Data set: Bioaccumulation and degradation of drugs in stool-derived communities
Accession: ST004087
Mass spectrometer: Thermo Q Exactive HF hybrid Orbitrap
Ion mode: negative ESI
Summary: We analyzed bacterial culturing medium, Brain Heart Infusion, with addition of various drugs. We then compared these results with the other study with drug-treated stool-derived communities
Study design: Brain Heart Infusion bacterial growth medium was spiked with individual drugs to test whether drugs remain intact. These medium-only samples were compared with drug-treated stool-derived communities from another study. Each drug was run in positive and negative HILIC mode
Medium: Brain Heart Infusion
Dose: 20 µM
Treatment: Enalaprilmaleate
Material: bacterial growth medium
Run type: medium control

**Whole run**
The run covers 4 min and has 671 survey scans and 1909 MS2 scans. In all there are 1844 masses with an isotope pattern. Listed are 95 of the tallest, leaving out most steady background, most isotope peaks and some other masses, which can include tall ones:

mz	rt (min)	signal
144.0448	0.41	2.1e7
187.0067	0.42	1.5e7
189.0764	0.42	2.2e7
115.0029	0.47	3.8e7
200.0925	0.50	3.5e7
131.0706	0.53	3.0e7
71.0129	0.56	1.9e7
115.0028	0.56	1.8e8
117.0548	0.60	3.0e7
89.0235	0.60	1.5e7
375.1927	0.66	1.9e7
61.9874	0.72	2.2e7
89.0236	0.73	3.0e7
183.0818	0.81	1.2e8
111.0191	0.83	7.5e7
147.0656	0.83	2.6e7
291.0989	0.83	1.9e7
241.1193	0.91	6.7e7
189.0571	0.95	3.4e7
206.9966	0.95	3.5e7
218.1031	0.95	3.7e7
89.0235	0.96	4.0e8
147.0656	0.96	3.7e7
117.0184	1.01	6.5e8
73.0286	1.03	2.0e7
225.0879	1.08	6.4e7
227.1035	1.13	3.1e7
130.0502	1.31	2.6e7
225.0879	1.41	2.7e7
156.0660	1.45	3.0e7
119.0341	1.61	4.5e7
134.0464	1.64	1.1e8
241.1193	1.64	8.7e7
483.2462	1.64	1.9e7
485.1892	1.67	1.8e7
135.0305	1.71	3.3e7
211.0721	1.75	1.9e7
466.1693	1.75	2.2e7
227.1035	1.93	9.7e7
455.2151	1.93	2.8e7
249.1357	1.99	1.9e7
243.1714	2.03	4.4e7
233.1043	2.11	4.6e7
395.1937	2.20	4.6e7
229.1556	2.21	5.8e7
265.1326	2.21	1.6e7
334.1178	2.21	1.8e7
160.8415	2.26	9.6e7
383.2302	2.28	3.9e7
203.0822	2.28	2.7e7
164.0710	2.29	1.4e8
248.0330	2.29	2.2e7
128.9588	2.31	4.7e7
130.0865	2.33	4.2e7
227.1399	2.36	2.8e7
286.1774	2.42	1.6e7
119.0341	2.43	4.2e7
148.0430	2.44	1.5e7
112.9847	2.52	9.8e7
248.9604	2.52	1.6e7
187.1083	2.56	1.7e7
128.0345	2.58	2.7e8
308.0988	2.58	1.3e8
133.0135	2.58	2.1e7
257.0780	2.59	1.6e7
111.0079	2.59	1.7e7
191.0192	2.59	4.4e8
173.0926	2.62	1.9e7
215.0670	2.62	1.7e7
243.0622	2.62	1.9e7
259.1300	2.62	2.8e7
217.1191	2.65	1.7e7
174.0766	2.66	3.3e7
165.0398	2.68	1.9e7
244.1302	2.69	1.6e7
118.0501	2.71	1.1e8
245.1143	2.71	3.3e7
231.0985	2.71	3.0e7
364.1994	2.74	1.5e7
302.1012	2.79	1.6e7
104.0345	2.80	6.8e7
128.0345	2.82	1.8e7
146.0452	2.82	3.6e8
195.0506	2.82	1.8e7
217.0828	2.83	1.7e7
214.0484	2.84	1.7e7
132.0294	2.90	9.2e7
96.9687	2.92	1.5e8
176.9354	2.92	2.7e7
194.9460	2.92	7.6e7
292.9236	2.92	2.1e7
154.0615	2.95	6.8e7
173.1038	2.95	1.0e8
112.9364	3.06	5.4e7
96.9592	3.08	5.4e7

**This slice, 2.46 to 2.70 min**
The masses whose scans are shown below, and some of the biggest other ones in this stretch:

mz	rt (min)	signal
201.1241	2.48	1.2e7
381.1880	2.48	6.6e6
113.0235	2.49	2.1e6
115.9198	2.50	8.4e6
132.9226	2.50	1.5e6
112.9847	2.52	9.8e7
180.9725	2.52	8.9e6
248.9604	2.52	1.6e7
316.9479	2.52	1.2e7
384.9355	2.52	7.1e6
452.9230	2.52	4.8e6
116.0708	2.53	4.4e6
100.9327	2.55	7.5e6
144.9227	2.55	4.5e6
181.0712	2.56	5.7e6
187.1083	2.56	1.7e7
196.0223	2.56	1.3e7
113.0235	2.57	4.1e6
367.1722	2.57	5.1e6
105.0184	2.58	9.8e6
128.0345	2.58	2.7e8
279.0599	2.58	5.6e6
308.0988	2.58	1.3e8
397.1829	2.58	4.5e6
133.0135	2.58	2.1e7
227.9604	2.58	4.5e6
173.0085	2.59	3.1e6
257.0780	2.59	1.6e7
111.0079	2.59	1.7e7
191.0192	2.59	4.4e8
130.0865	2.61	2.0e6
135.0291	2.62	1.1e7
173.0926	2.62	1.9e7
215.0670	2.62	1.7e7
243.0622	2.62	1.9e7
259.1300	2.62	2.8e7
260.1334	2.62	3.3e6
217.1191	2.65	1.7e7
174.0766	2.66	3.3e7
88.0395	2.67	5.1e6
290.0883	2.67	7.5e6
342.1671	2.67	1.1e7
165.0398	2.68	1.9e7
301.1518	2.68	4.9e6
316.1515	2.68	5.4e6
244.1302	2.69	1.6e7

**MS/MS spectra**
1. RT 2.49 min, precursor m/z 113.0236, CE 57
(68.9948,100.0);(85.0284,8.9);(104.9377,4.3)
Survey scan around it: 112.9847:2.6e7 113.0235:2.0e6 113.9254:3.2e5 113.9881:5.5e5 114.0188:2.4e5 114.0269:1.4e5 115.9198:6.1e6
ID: Ion formula C5H5O3-; adduct and structure open. A better scan would help confirm this. Much of the strong signal is not assigned to this ion. The spectrum may be mixed.

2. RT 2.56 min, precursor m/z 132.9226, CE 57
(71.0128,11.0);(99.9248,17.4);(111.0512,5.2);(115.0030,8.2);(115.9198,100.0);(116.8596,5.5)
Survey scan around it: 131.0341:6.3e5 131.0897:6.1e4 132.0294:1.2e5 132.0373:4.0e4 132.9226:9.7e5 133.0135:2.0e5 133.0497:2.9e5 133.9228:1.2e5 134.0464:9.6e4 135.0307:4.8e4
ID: Probably not a sample metabolite as such: iron adduct ion, FeCHO4-. A better scan would help confirm this. Confidence 0.91.

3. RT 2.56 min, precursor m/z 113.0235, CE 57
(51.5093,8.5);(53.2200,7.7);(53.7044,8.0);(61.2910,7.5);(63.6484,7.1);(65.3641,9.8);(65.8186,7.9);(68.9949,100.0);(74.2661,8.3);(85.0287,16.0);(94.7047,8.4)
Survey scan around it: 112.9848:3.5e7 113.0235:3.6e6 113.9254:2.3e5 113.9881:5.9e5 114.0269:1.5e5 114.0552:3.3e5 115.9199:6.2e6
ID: Ion formula C5H5O3-; adduct and structure open. May be an in-source fragment. Much of the strong signal is not assigned to this ion. The spectrum may be mixed.

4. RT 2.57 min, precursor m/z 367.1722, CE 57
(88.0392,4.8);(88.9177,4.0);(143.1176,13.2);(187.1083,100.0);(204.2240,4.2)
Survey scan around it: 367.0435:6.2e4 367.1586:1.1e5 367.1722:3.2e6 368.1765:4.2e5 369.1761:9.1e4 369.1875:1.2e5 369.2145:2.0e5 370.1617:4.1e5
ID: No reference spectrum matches. Ranked ion formulas (unconfirmed): C14H27N2O9- 0.34. Neutral losses: C6H12O6 to 187.1083.

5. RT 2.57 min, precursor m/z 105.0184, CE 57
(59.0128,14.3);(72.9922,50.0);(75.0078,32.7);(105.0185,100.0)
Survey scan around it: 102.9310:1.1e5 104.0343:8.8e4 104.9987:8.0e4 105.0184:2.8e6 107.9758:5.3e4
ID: Tentative composition C3H5O4-. Confidence 0.85.
Assigned peaks: 59.0128 C2H3O2- (CH2O2 lost); 72.9922 C2HO3- (CH4O lost); 75.0078 C2H3O3- (CH2O lost); 105.0185 C3H5O4- precursor

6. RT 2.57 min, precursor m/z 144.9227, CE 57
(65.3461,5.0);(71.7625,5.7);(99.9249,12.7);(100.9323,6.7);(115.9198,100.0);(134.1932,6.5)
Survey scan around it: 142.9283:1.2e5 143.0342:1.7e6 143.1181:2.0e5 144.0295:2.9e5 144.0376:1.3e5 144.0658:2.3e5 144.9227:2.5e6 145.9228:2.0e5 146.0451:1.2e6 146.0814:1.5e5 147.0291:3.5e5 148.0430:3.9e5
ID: Probably not a sample metabolite as such: iron adduct ion, FeC2HO4-. Confidence 0.96.

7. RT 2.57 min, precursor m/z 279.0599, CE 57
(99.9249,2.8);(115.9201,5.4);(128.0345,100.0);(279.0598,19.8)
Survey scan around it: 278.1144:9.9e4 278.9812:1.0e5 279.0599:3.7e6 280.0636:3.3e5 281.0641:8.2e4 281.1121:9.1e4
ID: [M+Na-2H]- of C10H14N2O6; a weak lead is PyroGlu-Glu, O=C(O)CCC(NC(=O)C1CCC(=O)N1)C(=O)O or something close to it. Confidence 0.65. Likely class: Carboxylic acids and derivatives. This ion alone may not settle the call.
Assigned peaks: 128.0345 C5H6NO3-; 279.0598 C10H12N2NaO6- precursor

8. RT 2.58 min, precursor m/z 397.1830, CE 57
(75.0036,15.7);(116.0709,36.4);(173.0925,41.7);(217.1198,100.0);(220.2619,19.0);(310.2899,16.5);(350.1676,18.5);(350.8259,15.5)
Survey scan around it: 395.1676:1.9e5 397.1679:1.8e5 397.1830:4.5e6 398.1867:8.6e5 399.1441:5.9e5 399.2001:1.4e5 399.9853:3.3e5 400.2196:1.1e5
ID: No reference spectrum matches. No formula scored well. Neutral losses: C6H12O6 to 217.1198.

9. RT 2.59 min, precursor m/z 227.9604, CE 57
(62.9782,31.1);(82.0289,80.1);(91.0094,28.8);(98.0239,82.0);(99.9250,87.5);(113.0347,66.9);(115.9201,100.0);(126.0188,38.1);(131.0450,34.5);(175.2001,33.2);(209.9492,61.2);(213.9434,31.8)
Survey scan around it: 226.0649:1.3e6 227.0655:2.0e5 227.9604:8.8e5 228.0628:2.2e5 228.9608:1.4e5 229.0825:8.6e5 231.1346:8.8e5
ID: Likely inorganic or metal-containing ion. Confidence 0.80.

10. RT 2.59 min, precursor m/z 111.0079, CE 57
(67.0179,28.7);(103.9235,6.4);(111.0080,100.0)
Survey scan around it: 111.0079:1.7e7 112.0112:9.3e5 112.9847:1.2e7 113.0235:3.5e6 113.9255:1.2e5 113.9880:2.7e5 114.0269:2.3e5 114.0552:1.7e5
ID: Ion C5H3O3-, likely [M-H]- of C5H4O3; structure open. A better scan would help confirm this. Confidence 0.85.
Assigned peaks: 67.0179 C4H3O- (CO2 lost); 111.0080 C5H3O3- precursor
Possible structures for C5H4O3 [M-H]- (probability): 3-Furoic acid, O=C(O)c1ccoc1 (32%); 5-oxo-2H-furan-3-carbaldehyde, O=CC1=CC(=O)OC1 (5%); 2-Furoic acid, O=C(O)c1ccco1 (4%); not listed (59%)

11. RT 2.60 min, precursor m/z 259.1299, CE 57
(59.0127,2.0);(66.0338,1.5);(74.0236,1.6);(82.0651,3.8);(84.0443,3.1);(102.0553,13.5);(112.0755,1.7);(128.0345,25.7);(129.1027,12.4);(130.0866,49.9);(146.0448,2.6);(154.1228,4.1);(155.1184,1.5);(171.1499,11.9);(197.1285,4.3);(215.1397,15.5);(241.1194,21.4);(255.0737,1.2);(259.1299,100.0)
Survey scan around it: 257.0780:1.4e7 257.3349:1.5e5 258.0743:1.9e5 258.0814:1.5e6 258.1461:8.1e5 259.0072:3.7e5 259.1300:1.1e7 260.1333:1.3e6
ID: [M-H]- of C11H20N2O5; a weak lead is Leu-Glu, CC(C)CC(N)C(=O)NC(CCC(=O)O)C(=O)O or something close to it. Confidence 0.69. Likely class: Carboxylic acids and derivatives.
Assigned peaks: 59.0127 C2H3O2-; 82.0651 C5H8N-; 84.0443 C4H6NO-; 102.0553 C4H8NO2-; 128.0345 C5H6NO3-; 129.1027 C6H13N2O-; 130.0866 C6H12NO2-; 146.0448 C5H8NO4-; 154.1228 C9H16NO-; 171.1499 C9H19N2O- (C2O4 lost); 197.1285 C10H17N2O2- (CH2O3 lost); 215.1397 C10H19N2O3- (CO2 lost); 241.1194 C11H17N2O4- (H2O lost); 259.1299 C11H19N2O5- precursor
Possible structures for C11H20N2O5 [M-H]- (probability): Leu-Glu, CC(C)CC(N)C(=O)NC(CCC(=O)O)C(=O)O (10%); Isoleucylglutamate, CCC(C)C(N)C(=O)NC(CCC(=O)O)C(=O)O (7%); not listed (83%)

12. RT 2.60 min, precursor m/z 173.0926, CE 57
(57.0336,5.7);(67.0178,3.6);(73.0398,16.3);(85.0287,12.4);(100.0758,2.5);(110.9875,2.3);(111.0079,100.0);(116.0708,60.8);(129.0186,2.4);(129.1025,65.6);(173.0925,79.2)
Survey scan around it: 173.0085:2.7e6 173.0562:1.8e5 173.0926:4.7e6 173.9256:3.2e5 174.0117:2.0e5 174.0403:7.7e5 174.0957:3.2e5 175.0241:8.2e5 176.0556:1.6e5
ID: [M-H]- of C7H14N2O3; a weak lead is Gly-Val, CC(C)C(NC(=O)CN)C(=O)O or something close to it. Confidence 0.69. Likely class: Carboxylic acids and derivatives.
Assigned peaks: 57.0336 C3H5O-; 73.0398 C2H5N2O-; 85.0287 C4H5O2- (C3H8N2O lost); 116.0708 C5H10NO2- (C2H3NO lost); 129.1025 C6H13N2O- (CO2 lost); 173.0925 C7H13N2O3- precursor

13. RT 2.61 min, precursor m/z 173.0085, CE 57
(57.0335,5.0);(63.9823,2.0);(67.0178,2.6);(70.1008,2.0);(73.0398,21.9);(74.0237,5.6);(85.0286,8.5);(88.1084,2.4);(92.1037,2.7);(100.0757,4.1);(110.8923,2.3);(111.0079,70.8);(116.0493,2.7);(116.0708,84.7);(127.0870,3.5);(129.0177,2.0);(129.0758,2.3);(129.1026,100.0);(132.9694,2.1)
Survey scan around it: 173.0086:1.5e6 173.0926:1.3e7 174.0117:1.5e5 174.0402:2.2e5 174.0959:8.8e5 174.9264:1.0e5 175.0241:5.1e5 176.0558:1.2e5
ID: Ion C6H5O6-, likely [M-H]- of C6H6O6; structure open. Much of the strong signal is not assigned to this ion. The spectrum may be mixed.

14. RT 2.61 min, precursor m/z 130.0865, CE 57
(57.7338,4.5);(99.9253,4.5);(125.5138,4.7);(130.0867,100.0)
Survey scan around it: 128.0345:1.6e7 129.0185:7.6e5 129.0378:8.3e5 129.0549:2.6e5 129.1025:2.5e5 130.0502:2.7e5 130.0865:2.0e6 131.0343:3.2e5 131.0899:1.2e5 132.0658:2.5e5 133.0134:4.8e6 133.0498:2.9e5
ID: Tentative composition C6H12NO2-. A better scan would help confirm this.

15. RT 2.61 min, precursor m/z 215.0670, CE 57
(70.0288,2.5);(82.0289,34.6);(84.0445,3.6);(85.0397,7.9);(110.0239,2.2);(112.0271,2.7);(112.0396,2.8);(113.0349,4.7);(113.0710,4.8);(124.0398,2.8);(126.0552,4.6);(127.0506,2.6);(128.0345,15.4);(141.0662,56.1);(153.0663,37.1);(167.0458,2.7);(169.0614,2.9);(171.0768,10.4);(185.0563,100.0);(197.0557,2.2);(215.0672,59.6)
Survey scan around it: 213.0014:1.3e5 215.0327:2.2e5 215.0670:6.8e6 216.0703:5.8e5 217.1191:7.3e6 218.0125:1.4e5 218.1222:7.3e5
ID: Likely O=C1CCC(C(=O)NC(CO)C(=O)O)N1 or a close isomer (C8H12N2O5, [M-H]-). Confidence 0.72. Likely class: Carboxylic acids and derivatives.
Assigned peaks: 82.0289 C4H4NO-; 85.0397 C3H5N2O-; 113.0349 C4H5N2O2-; 113.0710 C5H9N2O-; 126.0552 C6H8NO2- (C2H3NO3 lost); 128.0345 C5H6NO3- (C3H5NO2 lost); 141.0662 C6H9N2O2- (C2H2O3 lost); 153.0663 C7H9N2O2- (CH2O3 lost); 171.0768 C7H11N2O3- (CO2 lost); 185.0563 C7H9N2O4- (CH2O lost); 215.0672 C8H11N2O5- precursor

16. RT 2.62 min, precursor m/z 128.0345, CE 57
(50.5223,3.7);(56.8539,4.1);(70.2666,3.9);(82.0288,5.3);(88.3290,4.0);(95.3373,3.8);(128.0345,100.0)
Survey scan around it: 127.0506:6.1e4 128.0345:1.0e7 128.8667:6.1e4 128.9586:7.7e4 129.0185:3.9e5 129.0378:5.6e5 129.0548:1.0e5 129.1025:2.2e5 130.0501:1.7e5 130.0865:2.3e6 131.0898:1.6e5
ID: Ion formula C5H6NO3-; adduct and structure open. A better scan would help confirm this.

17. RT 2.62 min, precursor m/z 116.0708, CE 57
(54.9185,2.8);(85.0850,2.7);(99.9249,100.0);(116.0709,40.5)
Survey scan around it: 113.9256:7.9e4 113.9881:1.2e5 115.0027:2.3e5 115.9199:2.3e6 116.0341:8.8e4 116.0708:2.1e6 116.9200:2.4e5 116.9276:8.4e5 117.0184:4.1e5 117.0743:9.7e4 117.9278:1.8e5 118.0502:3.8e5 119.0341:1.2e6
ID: Tentative composition C5H10NO2-. The spectrum may be mixed.

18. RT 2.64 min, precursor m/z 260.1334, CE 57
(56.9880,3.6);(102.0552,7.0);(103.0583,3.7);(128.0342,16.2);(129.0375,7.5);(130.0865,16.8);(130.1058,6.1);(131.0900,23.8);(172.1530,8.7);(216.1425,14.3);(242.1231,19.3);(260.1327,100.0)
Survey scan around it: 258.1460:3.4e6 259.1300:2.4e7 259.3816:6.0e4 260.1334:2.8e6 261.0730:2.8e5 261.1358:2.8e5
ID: Ion formula C11H19N2O5-; adduct and structure open. The selected precursor is its M+1 isotope peak.

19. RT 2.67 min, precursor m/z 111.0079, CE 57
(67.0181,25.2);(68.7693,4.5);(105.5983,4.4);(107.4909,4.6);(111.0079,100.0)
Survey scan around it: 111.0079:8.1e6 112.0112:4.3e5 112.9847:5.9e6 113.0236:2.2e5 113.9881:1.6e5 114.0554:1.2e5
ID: Ion C5H3O3-, likely [M-H]- of C5H4O3; structure open. A better scan would help confirm this. Confidence 0.92.
Assigned peaks: 67.0181 C4H3O- (CO2 lost); 111.0079 C5H3O3- precursor
Possible structures for C5H4O3 [M-H]- (probability): Citraconic anhydride, CC1=CC(=O)OC1=O (8%); 2-Furoic acid, O=C(O)c1ccco1 (5%); 4-hydroxy-5-methylidenefuran-2-one, C=C1OC(=O)C=C1O (4%); 3-Furoic acid, O=C(O)c1ccoc1 (3%); not listed (80%)

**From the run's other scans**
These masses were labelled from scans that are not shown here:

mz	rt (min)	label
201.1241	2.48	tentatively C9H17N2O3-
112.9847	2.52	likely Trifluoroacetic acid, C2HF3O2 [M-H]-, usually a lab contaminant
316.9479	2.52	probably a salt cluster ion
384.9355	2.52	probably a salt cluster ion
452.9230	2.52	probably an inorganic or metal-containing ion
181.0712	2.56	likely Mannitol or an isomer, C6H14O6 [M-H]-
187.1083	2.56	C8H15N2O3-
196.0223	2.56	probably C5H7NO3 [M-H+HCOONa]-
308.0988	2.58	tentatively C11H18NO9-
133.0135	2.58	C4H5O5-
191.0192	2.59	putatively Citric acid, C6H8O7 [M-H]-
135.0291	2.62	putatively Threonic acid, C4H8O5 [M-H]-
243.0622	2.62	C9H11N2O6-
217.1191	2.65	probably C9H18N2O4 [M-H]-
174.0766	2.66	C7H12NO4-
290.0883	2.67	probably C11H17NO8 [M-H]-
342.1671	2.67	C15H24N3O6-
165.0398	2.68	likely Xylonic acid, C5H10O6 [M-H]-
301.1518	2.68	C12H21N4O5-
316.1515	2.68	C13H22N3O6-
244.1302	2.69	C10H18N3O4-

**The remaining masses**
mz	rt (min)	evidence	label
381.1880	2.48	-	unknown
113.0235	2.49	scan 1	probably C5H5O3- (the spectrum may be mixed)
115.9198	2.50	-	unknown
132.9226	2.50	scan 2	probably an iron adduct ion
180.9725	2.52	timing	probably [M-H+HCOONa]- of the molecule that gives 112.9847 (likely Trifluoroacetic acid), usually a lab contaminant
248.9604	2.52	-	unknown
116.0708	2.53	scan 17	tentatively C5H10NO2- (the spectrum may be mixed)
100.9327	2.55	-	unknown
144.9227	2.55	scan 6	probably an iron adduct ion
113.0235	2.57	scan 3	probably C5H5O3- (the spectrum may be mixed)
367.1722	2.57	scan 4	unknown
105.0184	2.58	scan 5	tentatively C3H5O4-
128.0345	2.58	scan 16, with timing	probably [M-H]- of the molecule that gives 196.0223 (C5H7NO3)
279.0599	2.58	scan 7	tentatively PyroGlu-Glu or an isomer, C10H14N2O6 [M+Na-2H]-
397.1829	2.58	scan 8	unknown
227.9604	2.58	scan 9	probably an inorganic or metal-containing ion
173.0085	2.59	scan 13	probably C6H6O6 [M-H]- (the spectrum may be mixed)
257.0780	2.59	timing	probably [M-H]- of the molecule that gives 279.0599 (tentatively PyroGlu-Glu or an isomer)
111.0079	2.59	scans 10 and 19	probably C5H4O3 [M-H]-
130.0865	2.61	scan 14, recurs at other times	tentatively C6H12NO2- (perhaps background, or a peak's tail)
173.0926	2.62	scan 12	tentatively Gly-Val or an isomer, C7H14N2O3 [M-H]-
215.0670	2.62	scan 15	likely O=C1CCC(C(=O)NC(CO)C(=O)O)N1 or an isomer, C8H12N2O5 [M-H]-
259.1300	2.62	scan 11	tentatively Leu-Glu or an isomer, C11H20N2O5 [M-H]-
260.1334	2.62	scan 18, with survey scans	probably an isotope peak of 259.1300
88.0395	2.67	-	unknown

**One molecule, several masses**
- At 2.52 min, 2 masses probably come from one molecule, likely Trifluoroacetic acid (C2HF3O2), usually a lab contaminant: 112.9847 [M-H]- and 180.9725 [M-H+HCOONa]-.
- At 2.56 min, 2 masses probably come from one molecule, C5H7NO3: 196.0223 [M-H+HCOONa]- and 128.0345 [M-H]-.
- At 2.58 min, 2 masses probably come from one molecule, tentatively PyroGlu-Glu or an isomer (C10H14N2O6): 279.0599 [M+Na-2H]- and 257.0780 [M-H]-.